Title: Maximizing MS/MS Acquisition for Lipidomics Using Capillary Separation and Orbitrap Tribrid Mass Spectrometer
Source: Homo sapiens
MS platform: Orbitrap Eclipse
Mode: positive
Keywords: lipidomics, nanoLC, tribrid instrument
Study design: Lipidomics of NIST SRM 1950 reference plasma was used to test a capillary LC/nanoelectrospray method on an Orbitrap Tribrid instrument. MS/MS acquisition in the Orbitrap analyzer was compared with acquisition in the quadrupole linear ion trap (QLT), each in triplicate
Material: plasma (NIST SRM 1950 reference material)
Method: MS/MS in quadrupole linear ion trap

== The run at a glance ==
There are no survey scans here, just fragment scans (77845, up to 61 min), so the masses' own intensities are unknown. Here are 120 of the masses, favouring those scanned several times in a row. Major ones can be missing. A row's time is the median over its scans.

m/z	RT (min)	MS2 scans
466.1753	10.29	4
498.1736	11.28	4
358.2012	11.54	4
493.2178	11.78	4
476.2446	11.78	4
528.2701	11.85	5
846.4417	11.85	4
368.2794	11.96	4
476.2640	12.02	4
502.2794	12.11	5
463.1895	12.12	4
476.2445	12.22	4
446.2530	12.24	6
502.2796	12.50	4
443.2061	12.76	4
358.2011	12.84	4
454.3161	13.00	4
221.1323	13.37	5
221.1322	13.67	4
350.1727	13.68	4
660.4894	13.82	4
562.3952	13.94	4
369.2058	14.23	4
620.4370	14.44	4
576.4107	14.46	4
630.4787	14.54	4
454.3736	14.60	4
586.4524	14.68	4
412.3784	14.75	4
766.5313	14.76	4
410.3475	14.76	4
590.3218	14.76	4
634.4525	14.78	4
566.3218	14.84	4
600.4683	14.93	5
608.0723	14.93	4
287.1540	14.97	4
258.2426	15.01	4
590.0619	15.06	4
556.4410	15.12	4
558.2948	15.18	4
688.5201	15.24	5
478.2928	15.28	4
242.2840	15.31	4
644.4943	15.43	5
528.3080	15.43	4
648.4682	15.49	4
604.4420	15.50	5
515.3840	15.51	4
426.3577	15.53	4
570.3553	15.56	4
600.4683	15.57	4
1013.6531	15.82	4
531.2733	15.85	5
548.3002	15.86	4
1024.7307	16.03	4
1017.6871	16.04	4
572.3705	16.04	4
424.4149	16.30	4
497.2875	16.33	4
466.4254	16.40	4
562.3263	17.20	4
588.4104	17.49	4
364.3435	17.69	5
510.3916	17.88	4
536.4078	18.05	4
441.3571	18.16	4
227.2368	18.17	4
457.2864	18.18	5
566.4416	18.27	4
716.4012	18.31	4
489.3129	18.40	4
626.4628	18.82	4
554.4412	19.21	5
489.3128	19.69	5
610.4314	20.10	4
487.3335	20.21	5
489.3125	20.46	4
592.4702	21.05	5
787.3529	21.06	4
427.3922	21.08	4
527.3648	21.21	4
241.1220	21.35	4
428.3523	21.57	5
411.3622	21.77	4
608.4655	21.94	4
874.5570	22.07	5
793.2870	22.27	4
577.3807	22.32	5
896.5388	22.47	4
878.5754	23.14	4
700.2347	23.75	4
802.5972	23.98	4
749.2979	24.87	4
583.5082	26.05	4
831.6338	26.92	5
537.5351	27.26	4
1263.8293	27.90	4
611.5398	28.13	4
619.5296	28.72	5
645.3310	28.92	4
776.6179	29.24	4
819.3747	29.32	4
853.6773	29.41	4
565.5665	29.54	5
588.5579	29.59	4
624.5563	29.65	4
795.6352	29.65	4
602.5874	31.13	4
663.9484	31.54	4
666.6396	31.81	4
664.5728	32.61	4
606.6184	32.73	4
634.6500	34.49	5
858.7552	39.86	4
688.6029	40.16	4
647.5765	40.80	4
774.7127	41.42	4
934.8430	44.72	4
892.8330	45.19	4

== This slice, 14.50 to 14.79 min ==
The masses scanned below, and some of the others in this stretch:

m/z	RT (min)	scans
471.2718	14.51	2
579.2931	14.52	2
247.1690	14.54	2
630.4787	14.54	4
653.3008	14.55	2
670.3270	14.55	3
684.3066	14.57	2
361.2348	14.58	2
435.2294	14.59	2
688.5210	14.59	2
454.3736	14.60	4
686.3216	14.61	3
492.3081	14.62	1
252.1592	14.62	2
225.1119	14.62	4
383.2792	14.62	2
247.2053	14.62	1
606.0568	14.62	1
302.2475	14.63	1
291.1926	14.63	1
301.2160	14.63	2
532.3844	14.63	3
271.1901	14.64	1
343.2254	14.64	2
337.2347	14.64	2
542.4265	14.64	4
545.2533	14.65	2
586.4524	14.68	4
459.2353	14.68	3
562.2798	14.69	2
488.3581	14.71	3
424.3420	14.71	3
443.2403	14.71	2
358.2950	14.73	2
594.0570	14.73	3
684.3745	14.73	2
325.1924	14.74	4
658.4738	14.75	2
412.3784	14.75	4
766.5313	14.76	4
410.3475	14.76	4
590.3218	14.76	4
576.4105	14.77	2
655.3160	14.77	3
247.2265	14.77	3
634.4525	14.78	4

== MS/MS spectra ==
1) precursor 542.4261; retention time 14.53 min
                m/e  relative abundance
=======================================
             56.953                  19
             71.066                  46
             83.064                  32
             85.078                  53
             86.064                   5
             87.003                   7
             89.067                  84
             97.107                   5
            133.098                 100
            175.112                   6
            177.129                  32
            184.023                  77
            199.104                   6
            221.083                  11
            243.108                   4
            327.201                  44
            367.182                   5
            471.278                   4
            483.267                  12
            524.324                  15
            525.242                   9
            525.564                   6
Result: Ion formula probably C27H60NO9+. This scan alone may not settle the call.

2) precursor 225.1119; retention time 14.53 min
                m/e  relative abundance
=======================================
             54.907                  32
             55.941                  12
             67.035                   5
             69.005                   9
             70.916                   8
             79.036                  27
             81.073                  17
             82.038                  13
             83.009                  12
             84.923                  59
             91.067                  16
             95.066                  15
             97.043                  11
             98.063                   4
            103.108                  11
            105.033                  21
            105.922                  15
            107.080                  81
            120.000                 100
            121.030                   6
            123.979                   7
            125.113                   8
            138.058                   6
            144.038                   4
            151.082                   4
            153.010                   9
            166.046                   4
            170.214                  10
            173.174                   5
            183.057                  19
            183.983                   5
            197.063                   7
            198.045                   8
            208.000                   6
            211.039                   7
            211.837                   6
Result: Composition C12H17O4+; not identified further. This scan alone may not settle the call. Some main peaks are unassigned, so the spectrum may be mixed.

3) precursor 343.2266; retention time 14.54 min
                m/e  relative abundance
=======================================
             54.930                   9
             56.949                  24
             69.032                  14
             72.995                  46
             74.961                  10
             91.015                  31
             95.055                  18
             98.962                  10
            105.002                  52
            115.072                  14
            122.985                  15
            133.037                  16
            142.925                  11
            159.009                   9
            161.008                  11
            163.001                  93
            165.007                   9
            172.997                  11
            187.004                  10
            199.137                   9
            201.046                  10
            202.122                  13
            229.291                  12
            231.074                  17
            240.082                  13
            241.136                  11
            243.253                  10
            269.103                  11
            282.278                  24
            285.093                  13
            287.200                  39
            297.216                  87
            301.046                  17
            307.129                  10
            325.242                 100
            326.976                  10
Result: Ion formula probably C22H31O3+. Some main peaks are unassigned, so the spectrum may be mixed.

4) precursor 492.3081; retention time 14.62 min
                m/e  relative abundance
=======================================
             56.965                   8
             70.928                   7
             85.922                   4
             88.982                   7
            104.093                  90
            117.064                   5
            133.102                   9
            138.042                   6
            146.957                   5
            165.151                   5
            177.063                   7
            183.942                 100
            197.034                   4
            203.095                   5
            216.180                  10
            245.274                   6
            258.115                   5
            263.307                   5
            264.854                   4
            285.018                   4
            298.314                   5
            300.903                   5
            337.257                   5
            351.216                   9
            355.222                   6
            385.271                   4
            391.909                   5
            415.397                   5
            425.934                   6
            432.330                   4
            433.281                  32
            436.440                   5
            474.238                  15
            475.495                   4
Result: Ion formula probably C24H47NO7P+. This scan alone may not settle the call.

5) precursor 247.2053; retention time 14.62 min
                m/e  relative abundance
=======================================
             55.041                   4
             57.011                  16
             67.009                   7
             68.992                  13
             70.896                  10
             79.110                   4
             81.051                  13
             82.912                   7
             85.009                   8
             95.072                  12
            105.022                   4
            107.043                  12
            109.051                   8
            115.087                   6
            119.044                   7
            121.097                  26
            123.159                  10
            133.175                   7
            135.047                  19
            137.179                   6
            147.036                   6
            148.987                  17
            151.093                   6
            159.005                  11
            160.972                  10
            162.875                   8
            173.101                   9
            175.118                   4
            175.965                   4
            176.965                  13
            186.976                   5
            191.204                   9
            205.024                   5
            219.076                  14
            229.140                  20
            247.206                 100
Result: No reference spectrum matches. No formula scored well.

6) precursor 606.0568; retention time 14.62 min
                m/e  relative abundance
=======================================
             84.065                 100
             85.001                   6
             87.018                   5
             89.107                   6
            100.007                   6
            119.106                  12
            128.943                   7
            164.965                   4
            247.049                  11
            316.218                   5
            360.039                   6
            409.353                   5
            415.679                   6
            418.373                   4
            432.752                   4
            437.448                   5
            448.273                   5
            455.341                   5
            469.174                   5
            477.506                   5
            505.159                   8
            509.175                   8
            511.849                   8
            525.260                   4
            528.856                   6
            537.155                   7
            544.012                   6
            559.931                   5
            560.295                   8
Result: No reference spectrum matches. No formula scored well.

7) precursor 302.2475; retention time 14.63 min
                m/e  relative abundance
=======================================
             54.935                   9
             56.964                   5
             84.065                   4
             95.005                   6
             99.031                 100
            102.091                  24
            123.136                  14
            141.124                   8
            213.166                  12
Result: Ion formula probably C20H32NO+. Some main peaks are unassigned, so the spectrum may be mixed.

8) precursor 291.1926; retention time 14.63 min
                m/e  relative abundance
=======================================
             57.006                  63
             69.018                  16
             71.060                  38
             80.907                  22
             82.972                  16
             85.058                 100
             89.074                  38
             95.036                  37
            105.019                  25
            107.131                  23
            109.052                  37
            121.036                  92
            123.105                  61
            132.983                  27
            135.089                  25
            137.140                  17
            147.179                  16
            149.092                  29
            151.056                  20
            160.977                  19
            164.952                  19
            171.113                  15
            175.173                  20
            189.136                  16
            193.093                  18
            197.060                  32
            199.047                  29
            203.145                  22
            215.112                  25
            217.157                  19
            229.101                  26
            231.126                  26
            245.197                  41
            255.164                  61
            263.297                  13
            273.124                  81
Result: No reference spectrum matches. No formula scored well.

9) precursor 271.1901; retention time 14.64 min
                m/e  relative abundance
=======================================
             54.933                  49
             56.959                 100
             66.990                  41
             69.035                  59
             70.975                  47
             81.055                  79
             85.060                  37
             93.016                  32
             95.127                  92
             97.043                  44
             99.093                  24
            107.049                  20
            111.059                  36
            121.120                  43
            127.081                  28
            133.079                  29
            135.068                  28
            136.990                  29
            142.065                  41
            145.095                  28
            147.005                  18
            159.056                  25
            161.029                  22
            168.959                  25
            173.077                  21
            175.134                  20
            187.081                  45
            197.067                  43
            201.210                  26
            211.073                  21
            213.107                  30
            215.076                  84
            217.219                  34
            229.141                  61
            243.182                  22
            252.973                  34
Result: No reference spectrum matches. No formula scored well.

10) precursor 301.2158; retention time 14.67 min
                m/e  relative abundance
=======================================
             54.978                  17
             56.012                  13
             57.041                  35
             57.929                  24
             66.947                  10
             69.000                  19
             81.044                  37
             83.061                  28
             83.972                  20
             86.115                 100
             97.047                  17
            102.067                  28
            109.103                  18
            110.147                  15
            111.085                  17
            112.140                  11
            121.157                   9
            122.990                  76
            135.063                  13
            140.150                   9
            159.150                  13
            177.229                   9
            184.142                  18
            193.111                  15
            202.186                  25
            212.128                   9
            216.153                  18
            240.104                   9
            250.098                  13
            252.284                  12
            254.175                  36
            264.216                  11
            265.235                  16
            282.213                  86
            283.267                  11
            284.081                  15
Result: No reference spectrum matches. No formula scored well.

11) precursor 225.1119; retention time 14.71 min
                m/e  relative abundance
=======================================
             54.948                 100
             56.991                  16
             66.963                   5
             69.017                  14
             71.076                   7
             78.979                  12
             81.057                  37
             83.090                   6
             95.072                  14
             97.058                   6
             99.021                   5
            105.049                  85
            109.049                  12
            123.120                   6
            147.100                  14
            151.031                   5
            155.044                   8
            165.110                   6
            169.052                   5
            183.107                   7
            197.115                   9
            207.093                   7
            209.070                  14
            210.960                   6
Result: Composition C12H17O4+; not identified further. This scan alone may not settle the call.

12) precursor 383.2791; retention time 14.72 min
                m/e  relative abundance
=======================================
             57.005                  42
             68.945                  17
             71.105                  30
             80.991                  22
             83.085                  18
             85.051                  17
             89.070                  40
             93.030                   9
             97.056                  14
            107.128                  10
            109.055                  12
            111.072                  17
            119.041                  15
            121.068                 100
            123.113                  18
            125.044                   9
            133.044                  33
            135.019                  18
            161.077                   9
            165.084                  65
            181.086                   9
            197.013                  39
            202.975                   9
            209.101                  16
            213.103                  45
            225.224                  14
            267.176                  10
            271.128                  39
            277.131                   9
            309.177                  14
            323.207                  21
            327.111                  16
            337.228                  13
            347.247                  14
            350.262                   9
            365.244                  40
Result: Ion formula probably C22H39O5+. This scan alone may not settle the call. Some main peaks are unassigned, so the spectrum may be mixed.

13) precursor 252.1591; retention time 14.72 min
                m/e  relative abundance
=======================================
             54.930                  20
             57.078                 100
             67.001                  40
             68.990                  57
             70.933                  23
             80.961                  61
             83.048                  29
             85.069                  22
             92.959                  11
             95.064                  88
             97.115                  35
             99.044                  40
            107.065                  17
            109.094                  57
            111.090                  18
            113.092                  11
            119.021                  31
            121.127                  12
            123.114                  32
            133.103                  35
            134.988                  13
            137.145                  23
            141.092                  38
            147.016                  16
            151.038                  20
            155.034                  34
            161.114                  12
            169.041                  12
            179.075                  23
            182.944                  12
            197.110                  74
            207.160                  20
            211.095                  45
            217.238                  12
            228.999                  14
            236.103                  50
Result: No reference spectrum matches. No formula scored well.

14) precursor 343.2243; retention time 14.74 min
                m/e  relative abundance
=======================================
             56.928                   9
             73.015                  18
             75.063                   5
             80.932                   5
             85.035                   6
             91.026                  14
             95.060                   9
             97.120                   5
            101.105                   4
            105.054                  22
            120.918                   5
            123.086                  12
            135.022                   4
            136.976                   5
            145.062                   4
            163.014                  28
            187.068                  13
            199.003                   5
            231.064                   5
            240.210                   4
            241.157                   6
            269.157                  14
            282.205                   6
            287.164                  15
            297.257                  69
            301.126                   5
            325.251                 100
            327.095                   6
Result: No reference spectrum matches. No formula scored well.

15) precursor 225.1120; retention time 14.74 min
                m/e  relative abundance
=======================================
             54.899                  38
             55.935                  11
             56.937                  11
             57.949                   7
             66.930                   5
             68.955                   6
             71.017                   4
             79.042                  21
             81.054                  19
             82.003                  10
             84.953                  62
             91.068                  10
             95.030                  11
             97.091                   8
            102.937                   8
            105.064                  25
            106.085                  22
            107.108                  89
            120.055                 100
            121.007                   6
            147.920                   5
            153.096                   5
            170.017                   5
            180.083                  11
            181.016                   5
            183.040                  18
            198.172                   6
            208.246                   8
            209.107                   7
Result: Composition C12H17O4+; not identified further. This scan alone may not settle the call. Some main peaks are unassigned, so the spectrum may be mixed.

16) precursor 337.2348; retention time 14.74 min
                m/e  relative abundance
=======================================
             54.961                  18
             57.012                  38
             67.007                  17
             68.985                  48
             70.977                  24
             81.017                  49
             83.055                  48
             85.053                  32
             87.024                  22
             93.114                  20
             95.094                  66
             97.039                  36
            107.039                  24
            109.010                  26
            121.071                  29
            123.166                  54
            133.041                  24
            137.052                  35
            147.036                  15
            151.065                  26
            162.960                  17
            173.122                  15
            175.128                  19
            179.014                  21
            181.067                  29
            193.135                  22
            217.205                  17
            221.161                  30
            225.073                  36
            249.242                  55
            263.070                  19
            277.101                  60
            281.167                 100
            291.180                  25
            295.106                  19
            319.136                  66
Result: Ion formula probably C18H34NaO4+.

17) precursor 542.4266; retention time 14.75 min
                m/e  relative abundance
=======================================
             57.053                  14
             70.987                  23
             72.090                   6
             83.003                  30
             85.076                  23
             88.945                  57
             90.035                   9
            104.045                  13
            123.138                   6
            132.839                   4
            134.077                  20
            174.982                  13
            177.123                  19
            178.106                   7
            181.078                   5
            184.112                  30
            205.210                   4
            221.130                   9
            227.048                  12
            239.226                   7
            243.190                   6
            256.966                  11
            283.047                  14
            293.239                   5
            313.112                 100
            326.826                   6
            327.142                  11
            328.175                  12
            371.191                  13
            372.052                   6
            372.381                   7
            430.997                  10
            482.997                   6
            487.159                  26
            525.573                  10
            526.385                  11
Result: Composition C27H60NO9+; not identified further. This scan alone may not settle the call. Some main peaks are unassigned, so the spectrum may be mixed.

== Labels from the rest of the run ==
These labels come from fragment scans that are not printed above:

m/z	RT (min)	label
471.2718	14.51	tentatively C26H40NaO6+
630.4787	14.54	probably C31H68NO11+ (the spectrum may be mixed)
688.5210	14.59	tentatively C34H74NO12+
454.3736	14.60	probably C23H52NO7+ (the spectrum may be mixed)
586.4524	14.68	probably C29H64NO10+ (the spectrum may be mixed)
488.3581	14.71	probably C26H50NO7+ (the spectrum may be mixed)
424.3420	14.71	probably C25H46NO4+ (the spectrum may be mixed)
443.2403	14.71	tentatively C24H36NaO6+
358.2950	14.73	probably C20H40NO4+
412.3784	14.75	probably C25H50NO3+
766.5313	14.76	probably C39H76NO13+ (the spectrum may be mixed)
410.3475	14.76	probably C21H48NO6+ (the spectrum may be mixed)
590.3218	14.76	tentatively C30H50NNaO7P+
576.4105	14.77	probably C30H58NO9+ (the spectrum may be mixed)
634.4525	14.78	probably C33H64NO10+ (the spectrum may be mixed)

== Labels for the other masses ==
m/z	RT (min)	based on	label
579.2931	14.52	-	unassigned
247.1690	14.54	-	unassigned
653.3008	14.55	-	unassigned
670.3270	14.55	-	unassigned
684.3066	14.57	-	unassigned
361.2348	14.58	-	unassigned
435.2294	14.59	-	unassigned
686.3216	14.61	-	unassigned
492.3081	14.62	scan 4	tentatively C24H47NO7P+
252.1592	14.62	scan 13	unassigned
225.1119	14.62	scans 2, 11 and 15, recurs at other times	probably C12H17O4+ (the spectrum may be mixed) (perhaps background, or a peak's tail)
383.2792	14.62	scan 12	tentatively C22H39O5+ (the spectrum may be mixed)
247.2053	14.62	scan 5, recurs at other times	unassigned (perhaps background, or a peak's tail)
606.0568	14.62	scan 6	unassigned
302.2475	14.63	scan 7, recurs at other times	tentatively C20H32NO+ (the spectrum may be mixed) (perhaps background, or a peak's tail)
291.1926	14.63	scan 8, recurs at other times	unassigned (perhaps background, or a peak's tail)
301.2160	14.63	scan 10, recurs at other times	unassigned (perhaps background, or a peak's tail)
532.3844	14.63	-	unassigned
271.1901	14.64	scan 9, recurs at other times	unassigned (perhaps background, or a peak's tail)
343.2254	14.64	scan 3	tentatively C22H31O3+ (the spectrum may be mixed)
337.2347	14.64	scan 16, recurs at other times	tentatively C18H34NaO4+ (perhaps background, or a peak's tail)
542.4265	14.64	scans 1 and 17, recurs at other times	tentatively C27H60NO9+ (perhaps background, or a peak's tail)
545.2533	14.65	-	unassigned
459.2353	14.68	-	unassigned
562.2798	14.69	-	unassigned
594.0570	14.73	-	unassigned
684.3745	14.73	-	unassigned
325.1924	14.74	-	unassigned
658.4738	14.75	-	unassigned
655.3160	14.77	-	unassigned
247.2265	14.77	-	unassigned